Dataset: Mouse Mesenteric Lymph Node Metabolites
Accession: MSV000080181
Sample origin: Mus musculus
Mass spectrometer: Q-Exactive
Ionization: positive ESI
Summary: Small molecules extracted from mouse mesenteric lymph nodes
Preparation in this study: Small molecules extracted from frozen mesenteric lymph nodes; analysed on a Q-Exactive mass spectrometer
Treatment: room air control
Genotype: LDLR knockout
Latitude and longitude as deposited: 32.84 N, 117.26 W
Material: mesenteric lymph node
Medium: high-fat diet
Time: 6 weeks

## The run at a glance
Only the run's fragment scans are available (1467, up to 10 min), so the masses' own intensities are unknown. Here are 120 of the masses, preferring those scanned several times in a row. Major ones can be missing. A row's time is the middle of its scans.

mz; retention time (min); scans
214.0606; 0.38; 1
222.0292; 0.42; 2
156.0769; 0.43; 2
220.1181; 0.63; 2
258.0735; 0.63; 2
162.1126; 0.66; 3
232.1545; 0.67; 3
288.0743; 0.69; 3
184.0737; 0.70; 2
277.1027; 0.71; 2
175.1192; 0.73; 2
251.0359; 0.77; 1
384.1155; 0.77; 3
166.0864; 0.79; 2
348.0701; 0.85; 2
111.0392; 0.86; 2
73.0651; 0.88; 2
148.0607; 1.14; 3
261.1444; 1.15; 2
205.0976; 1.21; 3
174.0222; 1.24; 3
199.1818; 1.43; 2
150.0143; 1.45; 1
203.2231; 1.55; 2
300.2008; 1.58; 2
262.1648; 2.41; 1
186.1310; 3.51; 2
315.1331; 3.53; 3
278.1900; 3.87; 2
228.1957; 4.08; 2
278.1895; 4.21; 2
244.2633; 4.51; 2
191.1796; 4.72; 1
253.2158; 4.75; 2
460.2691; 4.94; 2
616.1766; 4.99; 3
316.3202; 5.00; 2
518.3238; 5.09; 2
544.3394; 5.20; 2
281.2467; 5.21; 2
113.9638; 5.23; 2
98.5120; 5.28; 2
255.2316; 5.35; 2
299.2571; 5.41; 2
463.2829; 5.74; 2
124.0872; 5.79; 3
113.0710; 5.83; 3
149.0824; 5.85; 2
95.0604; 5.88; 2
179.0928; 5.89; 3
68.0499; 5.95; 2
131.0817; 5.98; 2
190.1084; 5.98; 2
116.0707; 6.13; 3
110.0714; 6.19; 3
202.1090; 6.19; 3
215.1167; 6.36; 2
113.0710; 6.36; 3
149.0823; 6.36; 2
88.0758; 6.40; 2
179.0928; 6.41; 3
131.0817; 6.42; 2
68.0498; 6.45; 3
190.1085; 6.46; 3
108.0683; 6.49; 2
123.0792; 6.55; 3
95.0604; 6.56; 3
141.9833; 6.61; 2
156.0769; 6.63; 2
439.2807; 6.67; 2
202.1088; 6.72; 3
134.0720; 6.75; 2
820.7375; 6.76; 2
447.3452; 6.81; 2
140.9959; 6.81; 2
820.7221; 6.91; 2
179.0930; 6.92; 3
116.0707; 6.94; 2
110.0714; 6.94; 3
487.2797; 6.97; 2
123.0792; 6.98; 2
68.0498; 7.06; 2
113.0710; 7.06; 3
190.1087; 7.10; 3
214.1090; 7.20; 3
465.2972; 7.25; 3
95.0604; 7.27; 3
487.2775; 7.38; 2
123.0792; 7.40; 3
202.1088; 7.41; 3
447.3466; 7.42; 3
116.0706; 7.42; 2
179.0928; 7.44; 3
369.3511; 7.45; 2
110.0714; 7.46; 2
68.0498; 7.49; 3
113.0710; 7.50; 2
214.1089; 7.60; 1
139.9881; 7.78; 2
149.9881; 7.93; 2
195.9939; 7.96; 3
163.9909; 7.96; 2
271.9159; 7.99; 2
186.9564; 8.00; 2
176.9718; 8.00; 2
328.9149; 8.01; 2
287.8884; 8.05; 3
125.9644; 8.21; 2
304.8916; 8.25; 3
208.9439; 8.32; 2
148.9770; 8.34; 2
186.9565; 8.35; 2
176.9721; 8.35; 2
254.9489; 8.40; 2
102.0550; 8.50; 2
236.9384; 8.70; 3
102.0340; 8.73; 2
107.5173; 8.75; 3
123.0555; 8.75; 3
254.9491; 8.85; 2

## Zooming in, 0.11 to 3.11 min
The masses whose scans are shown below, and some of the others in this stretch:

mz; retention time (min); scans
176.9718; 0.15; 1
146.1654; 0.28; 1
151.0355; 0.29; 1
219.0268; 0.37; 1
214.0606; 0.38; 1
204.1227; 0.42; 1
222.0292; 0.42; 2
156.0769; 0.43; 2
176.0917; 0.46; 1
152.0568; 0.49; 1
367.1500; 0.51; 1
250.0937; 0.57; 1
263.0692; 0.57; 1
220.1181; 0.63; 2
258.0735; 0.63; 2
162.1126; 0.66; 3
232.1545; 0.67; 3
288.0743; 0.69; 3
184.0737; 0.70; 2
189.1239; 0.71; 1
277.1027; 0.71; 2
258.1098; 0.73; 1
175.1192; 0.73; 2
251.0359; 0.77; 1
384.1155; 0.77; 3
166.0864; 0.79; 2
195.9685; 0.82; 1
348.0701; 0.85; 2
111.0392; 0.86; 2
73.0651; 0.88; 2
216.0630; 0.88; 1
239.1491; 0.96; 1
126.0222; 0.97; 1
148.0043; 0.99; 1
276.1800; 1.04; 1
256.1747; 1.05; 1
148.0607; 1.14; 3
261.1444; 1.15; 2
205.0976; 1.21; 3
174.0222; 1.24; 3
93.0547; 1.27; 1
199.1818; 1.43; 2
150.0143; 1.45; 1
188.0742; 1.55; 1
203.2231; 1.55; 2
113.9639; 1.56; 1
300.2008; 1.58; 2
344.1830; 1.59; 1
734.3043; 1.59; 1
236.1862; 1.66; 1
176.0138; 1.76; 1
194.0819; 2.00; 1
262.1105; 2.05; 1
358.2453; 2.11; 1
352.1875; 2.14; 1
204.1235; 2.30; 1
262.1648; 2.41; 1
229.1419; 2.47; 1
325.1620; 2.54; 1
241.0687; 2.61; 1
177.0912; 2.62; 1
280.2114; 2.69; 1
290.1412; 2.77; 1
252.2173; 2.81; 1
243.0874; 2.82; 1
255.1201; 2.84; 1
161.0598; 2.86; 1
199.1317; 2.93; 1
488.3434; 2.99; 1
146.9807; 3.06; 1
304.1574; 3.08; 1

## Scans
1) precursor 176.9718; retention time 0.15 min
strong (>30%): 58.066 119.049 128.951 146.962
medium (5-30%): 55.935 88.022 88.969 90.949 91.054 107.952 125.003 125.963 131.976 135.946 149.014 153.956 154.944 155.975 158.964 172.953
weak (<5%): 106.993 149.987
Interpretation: Likely inorganic or metal-containing ion.

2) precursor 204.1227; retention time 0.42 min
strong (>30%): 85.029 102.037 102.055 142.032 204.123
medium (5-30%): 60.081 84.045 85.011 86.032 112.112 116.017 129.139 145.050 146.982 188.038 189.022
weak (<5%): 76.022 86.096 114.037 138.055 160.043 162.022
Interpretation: Ion formula C9H18NO4+; adduct and structure open.

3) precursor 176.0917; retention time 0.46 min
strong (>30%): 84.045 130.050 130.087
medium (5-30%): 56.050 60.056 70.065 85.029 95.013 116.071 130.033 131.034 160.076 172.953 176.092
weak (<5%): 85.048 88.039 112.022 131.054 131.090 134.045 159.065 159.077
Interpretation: Ion C7H14NO4+, likely [M+H]+ of C7H13NO4; structure open. Likely class: Carboxylic acids and derivatives.
Candidates for C7H13NO4 [M+H]+, with the chance of each:
47% Poly(gamma-ethyl L-glutamate), CCOC(=O)CCC(N)C(=O)O
53% not listed

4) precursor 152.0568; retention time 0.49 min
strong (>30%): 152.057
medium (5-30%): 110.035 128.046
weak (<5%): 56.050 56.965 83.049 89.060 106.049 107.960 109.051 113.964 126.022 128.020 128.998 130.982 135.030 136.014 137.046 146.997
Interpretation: Ion formula C5H6N5O+; adduct and structure open. Likely class: Imidazopyrimidines.

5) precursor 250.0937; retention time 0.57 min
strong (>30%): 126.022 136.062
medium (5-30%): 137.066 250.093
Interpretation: Ion formula C10H12N5O3+; adduct and structure open.

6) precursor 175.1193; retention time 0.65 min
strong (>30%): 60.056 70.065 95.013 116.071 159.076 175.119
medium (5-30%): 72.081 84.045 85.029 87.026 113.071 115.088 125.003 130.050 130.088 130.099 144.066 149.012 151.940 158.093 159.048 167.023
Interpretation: Ion formula C6H15N4O2+; adduct and structure open. Likely class: Carboxylic acids and derivatives. Possibly formed in the source.

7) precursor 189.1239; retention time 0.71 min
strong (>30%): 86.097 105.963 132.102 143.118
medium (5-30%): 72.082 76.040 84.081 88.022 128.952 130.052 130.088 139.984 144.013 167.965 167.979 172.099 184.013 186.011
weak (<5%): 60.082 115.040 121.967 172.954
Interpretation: Ion C8H17N2O3+, likely [M+H]+ of C8H16N2O3; structure open.
Candidates for C8H16N2O3 [M+H]+, with the chance of each:
38% Gly-Leu, CC(C)CC(NC(=O)CN)C(=O)O
8% Gly-Ile, CCC(C)C(NC(=O)CN)C(=O)O
54% not listed

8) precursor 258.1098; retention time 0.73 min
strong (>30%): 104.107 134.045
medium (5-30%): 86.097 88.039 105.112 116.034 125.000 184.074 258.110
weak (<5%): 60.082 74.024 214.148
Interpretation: Ion formula C8H21NO6P+; adduct and structure open. Likely class: Glycerophospholipids.

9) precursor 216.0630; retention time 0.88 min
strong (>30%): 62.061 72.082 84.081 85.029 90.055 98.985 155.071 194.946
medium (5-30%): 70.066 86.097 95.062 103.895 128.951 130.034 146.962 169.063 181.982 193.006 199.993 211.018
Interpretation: Ion formula probably C5H15NO6P+. A better scan would help confirm this.

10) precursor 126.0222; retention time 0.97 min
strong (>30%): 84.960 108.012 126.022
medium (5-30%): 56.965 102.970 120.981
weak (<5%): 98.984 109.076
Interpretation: C2H7NO3S, seen as [M+H]+; assigned to Taurine, NCCS(=O)(=O)O. Some main peaks are unassigned, so the spectrum may be mixed.

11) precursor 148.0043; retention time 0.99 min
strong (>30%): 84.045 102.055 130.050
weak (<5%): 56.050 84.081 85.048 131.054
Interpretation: Appears at about the same time as scan 10, and together they fit one molecule, C2H7NO3S, as [M+H]+ there and [M+Na]+ here. The ion is then C2H7NNaO3S+.

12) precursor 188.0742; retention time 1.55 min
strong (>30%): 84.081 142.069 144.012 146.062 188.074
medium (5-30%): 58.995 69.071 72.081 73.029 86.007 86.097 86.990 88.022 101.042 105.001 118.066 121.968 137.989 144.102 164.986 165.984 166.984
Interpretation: Ion formula C8H14NO2S+; adduct and structure open. Likely class: Carboxylic acids and derivatives.

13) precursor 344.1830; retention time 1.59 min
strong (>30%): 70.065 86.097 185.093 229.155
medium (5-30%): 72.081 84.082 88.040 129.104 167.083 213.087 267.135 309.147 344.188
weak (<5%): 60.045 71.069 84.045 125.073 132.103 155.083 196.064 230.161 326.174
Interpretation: Tentatively Asp-Pro-Ile, CCC(C)C(NC(=O)C1CCCN1C(=O)C(N)CC(=O)O)C(=O)O or a related isomer (C15H25N3O6, [M+H]+).
Candidates for C15H25N3O6 [M+H]+, with the chance of each:
24% Asp-Pro-Ile, CCC(C)C(NC(=O)C1CCCN1C(=O)C(N)CC(=O)O)C(=O)O
16% Asp-Pro-Leu, CC(C)CC(NC(=O)C1CCCN1C(=O)C(N)CC(=O)O)C(=O)O
60% not listed

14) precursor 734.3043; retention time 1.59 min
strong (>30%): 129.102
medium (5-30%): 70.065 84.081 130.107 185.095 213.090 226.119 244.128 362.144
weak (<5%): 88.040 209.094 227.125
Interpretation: Ion formula C29H48N7O13S+; adduct and structure open.

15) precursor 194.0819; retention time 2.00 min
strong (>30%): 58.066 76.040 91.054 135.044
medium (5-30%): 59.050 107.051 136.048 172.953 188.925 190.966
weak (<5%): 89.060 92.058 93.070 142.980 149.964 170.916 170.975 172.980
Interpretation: Likely Phenylacetylglycine, O=C(O)CNC(=O)Cc1ccccc1 (C10H11NO3, [M+H]+). Likely class: Carboxylic acids and derivatives.
Candidates for C10H11NO3 [M+H]+, with the chance of each:
84% Phenylacetylglycine, O=C(O)CNC(=O)Cc1ccccc1
16% not listed

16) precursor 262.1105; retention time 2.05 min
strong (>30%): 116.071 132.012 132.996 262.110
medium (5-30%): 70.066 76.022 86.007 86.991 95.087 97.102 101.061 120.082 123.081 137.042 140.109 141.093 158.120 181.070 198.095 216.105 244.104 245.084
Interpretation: Ion C11H20NO4S+, likely [M+H]+ of C11H19NO4S; structure open. Likely class: Carboxylic acids and derivatives.
Candidates for C11H19NO4S [M+H]+, with the chance of each:
15% O=C(O)CCCCCCC1NC(C(=O)O)CS1 (in silico)
85% not listed

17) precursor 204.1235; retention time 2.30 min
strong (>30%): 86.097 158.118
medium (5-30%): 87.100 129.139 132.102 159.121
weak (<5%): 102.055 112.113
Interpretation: Ion formula C9H18NO4+; adduct and structure open. Likely class: Carboxylic acids and derivatives.

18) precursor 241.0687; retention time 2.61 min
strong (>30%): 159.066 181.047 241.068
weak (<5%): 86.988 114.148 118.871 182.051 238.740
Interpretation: C9H14O6, seen as [M+Na]+; assigned to triacetin, CC(=O)OCC(COC(C)=O)OC(C)=O.
Candidates for C9H14O6 [M+Na]+, with the chance of each:
90% triacetin, CC(=O)OCC(COC(C)=O)OC(C)=O
10% not listed

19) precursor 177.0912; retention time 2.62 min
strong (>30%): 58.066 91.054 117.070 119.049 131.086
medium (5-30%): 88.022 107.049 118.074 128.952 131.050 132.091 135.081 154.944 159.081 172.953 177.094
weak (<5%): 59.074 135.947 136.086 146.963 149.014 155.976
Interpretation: Ion formula C11H13O2+; adduct and structure open.

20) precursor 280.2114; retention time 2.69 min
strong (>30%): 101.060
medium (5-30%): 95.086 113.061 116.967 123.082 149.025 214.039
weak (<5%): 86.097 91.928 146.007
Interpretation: Ion C13H30NO5+, likely [M+NH4]+ of C13H26O5; structure open.

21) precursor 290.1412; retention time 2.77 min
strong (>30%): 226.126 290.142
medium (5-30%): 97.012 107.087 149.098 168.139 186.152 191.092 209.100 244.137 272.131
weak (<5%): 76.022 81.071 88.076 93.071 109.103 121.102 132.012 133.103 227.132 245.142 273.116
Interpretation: Ion C13H24NO4S+, likely [M+H]+ of C13H23NO4S; structure open.
Candidates for C13H23NO4S [M+H]+, with the chance of each:
18% O=C(O)CCCCCCCCC1NC(C(=O)O)CS1 (in silico)
82% not listed

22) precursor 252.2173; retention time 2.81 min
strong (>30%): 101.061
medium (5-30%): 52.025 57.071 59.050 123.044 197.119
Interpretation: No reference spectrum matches. No confident formula.

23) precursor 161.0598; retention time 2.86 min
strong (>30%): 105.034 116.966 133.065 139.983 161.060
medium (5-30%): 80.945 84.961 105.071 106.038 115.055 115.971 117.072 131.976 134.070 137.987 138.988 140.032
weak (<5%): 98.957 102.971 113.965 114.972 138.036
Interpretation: [M+H-H2O]+ of C10H10O3; best candidate, uncertain: 3-Benzoylpropionic acid, O=C(O)CCC(=O)c1ccccc1.

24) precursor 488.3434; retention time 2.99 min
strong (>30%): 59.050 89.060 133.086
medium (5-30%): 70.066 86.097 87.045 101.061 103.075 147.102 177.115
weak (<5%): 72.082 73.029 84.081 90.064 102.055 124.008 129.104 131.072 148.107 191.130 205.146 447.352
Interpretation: Ion formula C22H50NO10+; adduct and structure open. Likely class: Organooxygen compounds.

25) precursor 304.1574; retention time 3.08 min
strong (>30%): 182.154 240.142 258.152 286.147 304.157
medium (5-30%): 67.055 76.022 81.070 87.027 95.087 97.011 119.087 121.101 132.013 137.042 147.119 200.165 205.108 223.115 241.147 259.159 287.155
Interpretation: Ion C14H26NO4S+, likely [M+H]+ of C14H25NO4S; structure open.
Candidates for C14H25NO4S [M+H]+, with the chance of each:
15% O=C(O)CCCCCCCCCC1NC(C(=O)O)CS1 (in silico)
85% not listed

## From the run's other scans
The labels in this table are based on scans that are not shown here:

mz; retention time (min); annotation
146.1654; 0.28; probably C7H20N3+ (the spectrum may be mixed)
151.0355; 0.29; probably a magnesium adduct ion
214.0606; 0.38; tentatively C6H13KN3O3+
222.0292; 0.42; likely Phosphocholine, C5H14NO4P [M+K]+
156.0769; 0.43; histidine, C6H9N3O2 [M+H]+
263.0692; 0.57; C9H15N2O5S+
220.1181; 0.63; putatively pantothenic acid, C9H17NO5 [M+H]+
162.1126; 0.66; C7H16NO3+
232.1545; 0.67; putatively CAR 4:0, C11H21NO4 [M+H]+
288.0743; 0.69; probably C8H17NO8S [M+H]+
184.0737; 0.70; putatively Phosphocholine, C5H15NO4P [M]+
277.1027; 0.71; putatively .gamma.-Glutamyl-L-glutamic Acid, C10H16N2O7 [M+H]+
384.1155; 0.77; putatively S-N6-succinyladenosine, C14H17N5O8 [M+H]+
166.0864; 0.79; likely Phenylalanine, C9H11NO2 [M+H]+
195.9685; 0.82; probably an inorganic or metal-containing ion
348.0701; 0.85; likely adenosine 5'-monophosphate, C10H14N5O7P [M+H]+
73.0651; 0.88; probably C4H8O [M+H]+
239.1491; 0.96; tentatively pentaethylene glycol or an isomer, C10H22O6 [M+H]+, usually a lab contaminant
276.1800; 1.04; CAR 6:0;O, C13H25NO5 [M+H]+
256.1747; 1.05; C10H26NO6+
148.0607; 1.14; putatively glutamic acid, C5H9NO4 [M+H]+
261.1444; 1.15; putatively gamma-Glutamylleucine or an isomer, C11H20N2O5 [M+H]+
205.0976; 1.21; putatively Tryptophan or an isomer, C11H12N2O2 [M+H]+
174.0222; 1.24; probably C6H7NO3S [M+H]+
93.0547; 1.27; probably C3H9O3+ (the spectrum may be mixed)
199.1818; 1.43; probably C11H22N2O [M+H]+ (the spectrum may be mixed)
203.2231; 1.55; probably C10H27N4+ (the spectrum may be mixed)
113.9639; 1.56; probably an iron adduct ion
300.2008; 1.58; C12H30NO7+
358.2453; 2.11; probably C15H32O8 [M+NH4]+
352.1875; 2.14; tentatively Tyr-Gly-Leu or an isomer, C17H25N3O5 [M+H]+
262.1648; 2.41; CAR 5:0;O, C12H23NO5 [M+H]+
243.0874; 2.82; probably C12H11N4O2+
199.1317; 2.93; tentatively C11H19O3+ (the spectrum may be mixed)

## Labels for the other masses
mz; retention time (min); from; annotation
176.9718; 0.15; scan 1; probably an inorganic or metal-containing ion
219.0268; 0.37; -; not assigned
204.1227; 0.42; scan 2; C9H18NO4+
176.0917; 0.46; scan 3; probably C7H13NO4 [M+H]+
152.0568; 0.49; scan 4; C5H6N5O+
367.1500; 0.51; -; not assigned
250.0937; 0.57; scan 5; C10H12N5O3+
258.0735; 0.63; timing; probably [M+K]+ of the molecule that gives 220.1181 (putatively pantothenic acid)
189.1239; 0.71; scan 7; probably C8H16N2O3 [M+H]+
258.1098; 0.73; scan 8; C8H21NO6P+
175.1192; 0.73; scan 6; C6H15N4O2+
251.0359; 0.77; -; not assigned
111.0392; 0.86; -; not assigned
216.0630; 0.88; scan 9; tentatively C5H15NO6P+
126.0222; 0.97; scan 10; likely Taurine, C2H7NO3S [M+H]+ (the spectrum may be mixed)
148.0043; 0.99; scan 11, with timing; probably [M+Na]+ of the molecule that gives 126.0222 (likely Taurine)
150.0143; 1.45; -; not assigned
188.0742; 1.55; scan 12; C8H14NO2S+
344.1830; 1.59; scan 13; tentatively Asp-Pro-Ile or an isomer, C15H25N3O6 [M+H]+
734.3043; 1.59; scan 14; C29H48N7O13S+
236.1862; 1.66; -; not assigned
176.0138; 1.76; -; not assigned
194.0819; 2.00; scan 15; likely Phenylacetylglycine, C10H11NO3 [M+H]+
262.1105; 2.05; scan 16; probably C11H19NO4S [M+H]+
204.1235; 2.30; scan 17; C9H18NO4+
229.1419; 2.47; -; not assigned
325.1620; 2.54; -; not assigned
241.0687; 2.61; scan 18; triacetin, C9H14O6 [M+Na]+
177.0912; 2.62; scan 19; C11H13O2+
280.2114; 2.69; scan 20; probably C13H26O5 [M+NH4]+
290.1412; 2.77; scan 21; probably C13H23NO4S [M+H]+
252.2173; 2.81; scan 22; not assigned
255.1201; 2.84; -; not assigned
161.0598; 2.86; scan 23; tentatively 3-Benzoylpropionic acid, C10H10O3 [M+H-H2O]+
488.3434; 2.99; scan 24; C22H50NO10+
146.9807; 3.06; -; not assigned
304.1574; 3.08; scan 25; probably C14H25NO4S [M+H]+

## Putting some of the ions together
- At 0.63 min, 2 masses probably come from one molecule, putatively pantothenic acid (C9H17NO5): 220.1181 [M+H]+ and 258.0735 [M+K]+.
- At 0.97 min, 2 masses probably come from one molecule, likely Taurine (C2H7NO3S): 126.0222 [M+H]+ and 148.0043 [M+Na]+.